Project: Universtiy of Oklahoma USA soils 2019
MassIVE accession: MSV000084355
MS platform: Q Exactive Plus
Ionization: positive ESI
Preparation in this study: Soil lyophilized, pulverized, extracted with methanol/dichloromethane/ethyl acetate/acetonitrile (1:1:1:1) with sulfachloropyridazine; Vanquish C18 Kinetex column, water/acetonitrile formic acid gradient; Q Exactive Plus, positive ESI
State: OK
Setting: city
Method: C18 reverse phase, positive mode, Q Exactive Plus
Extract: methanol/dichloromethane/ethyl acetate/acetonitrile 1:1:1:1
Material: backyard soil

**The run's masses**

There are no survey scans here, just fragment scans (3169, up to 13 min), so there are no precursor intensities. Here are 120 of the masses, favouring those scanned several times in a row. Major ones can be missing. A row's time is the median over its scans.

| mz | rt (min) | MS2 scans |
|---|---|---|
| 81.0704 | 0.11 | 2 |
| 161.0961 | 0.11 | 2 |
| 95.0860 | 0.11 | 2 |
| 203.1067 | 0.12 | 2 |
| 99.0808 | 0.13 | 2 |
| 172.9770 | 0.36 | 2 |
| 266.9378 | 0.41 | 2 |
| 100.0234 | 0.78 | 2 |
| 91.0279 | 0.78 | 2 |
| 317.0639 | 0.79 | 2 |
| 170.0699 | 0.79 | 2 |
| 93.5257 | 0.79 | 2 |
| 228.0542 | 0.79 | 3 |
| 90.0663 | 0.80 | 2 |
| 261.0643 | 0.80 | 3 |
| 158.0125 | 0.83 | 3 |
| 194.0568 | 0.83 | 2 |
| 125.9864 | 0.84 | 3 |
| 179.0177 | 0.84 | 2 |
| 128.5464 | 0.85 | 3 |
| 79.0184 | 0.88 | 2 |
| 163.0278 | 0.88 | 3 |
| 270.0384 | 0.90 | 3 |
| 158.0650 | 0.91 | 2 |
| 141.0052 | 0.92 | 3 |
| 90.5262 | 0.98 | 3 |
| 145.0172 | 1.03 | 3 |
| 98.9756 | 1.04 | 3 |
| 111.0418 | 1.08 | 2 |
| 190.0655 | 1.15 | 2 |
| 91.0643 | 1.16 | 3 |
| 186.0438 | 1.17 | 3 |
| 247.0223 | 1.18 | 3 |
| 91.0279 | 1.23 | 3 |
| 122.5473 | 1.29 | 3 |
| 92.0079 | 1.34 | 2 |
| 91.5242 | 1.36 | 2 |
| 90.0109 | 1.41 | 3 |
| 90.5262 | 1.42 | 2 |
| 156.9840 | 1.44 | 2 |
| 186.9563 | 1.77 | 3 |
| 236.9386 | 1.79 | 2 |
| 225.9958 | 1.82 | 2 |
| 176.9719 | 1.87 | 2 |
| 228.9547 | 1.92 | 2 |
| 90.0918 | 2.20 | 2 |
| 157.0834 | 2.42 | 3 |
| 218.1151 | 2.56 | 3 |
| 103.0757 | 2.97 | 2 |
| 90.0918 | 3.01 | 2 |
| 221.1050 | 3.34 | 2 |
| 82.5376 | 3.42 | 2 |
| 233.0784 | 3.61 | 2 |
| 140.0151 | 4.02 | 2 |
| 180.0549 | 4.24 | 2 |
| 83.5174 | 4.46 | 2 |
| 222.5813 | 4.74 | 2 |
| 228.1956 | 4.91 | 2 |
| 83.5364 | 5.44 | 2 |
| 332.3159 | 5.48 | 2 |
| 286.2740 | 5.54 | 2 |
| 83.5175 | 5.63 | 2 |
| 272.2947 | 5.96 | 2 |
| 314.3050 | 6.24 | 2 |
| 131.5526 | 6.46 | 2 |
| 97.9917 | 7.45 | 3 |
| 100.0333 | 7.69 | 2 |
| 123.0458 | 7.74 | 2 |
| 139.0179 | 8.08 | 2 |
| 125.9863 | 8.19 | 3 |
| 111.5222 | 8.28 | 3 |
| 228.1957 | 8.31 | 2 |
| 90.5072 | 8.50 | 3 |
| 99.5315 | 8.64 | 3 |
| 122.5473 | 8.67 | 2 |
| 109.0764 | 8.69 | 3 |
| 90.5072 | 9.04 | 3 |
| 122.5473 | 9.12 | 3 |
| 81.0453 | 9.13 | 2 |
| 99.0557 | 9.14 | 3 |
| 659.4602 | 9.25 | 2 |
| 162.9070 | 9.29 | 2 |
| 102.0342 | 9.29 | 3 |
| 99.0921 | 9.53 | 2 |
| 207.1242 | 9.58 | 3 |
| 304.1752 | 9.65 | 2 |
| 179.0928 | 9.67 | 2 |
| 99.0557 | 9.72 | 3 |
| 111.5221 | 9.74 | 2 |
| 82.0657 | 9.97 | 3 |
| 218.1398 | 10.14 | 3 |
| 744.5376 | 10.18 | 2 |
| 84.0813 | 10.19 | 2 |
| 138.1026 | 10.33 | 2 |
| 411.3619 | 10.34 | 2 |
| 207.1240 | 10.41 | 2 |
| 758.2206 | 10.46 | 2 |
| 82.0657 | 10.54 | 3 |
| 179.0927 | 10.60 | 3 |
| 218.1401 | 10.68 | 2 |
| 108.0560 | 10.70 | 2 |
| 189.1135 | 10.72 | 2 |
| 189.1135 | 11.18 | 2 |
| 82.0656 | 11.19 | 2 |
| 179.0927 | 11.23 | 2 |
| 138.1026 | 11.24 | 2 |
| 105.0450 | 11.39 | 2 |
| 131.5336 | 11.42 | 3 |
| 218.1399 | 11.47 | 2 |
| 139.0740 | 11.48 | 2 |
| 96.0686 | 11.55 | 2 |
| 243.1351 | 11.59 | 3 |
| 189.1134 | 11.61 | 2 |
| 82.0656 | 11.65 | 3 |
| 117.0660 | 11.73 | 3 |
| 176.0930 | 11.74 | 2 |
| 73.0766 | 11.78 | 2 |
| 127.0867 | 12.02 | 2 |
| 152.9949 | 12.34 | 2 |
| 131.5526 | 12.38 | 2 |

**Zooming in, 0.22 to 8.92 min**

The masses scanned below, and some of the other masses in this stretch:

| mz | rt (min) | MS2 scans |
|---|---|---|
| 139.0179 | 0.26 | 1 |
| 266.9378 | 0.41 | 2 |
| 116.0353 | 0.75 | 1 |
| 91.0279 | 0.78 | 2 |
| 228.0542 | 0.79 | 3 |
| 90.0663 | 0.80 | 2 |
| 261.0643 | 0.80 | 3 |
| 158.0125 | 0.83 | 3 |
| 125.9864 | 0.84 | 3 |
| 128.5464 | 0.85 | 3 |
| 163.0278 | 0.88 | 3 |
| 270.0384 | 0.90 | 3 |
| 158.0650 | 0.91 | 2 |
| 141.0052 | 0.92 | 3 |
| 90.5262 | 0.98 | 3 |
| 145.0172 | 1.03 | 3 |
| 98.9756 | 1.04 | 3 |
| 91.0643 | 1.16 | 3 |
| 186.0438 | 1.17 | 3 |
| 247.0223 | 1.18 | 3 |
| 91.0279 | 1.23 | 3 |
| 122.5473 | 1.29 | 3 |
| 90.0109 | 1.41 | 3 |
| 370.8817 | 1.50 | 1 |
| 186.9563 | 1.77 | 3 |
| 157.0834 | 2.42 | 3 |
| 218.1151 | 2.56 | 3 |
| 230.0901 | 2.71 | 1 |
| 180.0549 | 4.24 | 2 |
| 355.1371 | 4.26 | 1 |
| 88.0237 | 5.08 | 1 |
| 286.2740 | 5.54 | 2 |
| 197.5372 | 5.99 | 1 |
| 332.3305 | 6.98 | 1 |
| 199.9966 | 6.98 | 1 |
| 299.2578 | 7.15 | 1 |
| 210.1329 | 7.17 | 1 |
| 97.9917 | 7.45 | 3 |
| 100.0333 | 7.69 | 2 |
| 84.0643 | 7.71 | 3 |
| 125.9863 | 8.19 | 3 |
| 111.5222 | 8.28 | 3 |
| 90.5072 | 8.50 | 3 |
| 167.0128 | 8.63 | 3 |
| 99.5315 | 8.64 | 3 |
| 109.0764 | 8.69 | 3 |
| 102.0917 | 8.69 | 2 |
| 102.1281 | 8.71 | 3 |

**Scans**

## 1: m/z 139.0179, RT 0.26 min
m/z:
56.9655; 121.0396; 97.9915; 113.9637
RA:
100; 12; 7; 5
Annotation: Likely calcium adduct ion: CaC4H7N2O+.

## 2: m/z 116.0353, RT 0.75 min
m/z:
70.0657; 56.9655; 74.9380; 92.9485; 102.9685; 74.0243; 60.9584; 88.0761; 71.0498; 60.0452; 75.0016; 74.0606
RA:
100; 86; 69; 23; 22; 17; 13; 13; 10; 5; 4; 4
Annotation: Neutral losses: C2H2O to 74.0243. Low-mass fragments fit 74.0243 C2H4NO2+. No formula scored well. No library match.

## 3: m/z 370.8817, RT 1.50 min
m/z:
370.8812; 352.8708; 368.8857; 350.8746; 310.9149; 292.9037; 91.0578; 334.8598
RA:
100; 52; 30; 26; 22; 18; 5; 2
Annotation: Reads as inorganic or metal-containing ion.

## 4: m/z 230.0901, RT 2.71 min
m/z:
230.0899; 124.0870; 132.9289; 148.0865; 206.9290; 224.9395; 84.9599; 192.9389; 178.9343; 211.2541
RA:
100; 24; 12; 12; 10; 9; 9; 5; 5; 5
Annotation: Low-mass fragments fit 148.0865 C8H10N3+, 124.0870 C6H10N3+. No formula scored well. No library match.

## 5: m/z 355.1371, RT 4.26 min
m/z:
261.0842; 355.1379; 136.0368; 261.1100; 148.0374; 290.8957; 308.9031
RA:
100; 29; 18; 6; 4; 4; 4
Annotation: Best ion formula, uncertain: C16H20N4NaO4+.
Annotated peaks: m/z 136.0368 C5H7NNaO2+; m/z 148.0374 C6H7NNaO2+; m/z 261.0842 C11H14N2NaO4+; m/z 261.1100 C13H18NaO4+; m/z 355.1379 precursor

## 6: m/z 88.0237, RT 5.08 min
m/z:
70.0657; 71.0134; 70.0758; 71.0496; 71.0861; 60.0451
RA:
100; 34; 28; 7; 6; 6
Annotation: No formula scored well. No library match.

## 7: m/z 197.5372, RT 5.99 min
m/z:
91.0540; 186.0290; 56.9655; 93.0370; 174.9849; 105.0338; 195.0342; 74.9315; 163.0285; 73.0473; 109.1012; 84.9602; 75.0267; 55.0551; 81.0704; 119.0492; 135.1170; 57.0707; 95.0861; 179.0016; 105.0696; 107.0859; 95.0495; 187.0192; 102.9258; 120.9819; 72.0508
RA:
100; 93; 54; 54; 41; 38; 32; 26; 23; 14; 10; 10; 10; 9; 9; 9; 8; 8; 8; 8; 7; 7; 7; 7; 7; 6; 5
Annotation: No formula scored well. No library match.

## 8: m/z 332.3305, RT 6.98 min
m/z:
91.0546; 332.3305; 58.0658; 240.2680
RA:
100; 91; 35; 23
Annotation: Likely Benzyl-dimethyl-tetradecylammonium, CCCCCCCCCCCCCC[N+](C)(C)Cc1ccccc1 or a close isomer (C23H42N, [M]+). Class: Benzene and substituted derivatives.
Annotated peaks: m/z 58.0658 C3H8N+; m/z 91.0546 C7H7+; m/z 240.2680 C16H34N+; m/z 332.3305 precursor

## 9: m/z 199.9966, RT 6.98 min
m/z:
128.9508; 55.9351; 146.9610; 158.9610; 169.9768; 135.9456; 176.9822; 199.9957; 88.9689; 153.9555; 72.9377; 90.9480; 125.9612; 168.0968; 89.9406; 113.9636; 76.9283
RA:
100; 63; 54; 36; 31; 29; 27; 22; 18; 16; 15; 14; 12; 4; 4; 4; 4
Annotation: Reads as inorganic or metal-containing ion.

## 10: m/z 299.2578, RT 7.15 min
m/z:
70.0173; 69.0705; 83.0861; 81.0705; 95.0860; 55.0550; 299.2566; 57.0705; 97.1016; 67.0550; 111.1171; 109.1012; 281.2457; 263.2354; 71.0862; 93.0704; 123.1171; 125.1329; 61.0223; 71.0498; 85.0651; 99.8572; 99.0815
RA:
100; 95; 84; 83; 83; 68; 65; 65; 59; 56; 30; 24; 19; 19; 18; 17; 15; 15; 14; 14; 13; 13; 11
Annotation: Ion formula C18H35O3+; adduct and structure open.
Annotated peaks: m/z 55.0550 C4H7+; m/z 57.0705 C4H9+; m/z 67.0550 C5H7+; m/z 69.0705 C5H9+; m/z 71.0498 C4H7O+; m/z 71.0862 C5H11+; m/z 81.0705 C6H9+; m/z 83.0861 C6H11+; m/z 85.0651 C5H9O+; m/z 93.0704 C7H9+; m/z 95.0860 C7H11+; m/z 97.1016 C7H13+; m/z 99.0815 C6H11O+; m/z 109.1012 C8H13+; m/z 111.1171 C8H15+; m/z 123.1171 C9H15+; m/z 125.1329 C9H17+; m/z 299.2566 precursor

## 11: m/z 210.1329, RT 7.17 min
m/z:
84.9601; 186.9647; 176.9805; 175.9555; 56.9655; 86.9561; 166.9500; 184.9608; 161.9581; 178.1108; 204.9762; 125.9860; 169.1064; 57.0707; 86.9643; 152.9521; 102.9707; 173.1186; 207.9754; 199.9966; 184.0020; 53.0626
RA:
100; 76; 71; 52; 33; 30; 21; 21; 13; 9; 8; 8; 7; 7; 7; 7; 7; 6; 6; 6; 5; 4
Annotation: Reads as inorganic or metal-containing ion.

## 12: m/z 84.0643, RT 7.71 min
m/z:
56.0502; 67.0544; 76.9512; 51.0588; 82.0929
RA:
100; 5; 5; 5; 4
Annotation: No formula scored well. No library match.

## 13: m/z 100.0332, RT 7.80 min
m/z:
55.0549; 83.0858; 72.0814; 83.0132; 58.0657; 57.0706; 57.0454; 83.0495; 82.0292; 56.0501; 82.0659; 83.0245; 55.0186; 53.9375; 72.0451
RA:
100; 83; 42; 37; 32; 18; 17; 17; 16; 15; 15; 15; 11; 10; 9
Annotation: Low-mass fragments fit 55.0549 C4H7+. No formula scored well. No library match.

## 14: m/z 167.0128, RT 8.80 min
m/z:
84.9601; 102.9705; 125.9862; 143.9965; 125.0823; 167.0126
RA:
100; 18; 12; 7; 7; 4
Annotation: Reads as inorganic or metal-containing ion.

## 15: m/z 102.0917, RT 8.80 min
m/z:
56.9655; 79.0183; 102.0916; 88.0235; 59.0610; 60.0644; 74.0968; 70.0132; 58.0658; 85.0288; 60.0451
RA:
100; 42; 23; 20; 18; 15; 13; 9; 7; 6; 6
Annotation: Ion formula C5H12NO+; adduct and structure open. Possibly formed in the source. Much of the strong signal is not assigned to this ion.

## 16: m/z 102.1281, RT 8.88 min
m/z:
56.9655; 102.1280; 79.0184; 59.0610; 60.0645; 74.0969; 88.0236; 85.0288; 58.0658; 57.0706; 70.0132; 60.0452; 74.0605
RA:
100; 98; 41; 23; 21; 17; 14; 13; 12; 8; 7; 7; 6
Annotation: Best ion formula, uncertain: C6H16N+. Much of the strong signal is not assigned to this ion.

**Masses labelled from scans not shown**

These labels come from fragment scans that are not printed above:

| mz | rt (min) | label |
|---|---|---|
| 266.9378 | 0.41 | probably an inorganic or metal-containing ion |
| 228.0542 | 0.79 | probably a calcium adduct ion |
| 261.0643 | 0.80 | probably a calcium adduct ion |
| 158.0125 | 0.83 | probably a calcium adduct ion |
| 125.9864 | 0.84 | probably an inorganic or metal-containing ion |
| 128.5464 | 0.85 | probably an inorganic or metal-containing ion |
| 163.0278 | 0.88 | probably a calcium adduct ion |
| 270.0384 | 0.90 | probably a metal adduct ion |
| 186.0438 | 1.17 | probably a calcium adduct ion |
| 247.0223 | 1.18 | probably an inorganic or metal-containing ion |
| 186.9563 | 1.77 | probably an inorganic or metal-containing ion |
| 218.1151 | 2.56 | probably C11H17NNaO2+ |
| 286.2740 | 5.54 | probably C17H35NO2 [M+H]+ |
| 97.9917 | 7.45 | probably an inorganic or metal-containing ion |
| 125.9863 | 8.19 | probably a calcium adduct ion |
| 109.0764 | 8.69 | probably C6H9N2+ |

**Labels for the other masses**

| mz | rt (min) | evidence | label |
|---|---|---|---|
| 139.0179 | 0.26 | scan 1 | probably a calcium adduct ion |
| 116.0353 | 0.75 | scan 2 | unknown |
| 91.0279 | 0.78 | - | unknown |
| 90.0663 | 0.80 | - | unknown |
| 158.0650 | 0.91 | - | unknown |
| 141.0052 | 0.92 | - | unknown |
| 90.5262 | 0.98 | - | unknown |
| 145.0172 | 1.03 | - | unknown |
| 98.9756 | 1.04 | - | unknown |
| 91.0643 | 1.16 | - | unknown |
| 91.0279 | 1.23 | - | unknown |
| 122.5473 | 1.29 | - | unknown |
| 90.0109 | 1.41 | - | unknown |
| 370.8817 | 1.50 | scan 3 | probably an inorganic or metal-containing ion |
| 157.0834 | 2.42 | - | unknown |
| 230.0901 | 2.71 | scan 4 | unknown |
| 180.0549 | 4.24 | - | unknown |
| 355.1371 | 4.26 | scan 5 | tentatively C16H20N4NaO4+ |
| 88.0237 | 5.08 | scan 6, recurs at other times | unknown (perhaps background, or a peak's tail) |
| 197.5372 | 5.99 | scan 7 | unknown |
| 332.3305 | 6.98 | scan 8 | likely Benzyl-dimethyl-tetradecylammonium or an isomer, C23H42N [M]+, usually a lab contaminant |
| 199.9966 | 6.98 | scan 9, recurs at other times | probably an inorganic or metal-containing ion (perhaps background, or a peak's tail) |
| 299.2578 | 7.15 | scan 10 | C18H35O3+ |
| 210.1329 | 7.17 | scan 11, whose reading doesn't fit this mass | unknown |
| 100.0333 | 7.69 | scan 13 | unknown |
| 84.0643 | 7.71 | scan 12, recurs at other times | unknown (perhaps background, or a peak's tail) |
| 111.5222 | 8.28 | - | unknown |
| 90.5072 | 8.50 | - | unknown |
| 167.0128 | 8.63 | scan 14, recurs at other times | probably an inorganic or metal-containing ion (perhaps background, or a peak's tail) |
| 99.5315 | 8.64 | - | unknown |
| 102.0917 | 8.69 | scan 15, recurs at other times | probably C5H12NO+ (the spectrum may be mixed) (perhaps background, or a peak's tail) |
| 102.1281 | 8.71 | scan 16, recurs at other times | tentatively C6H16N+ (the spectrum may be mixed) (perhaps background, or a peak's tail) |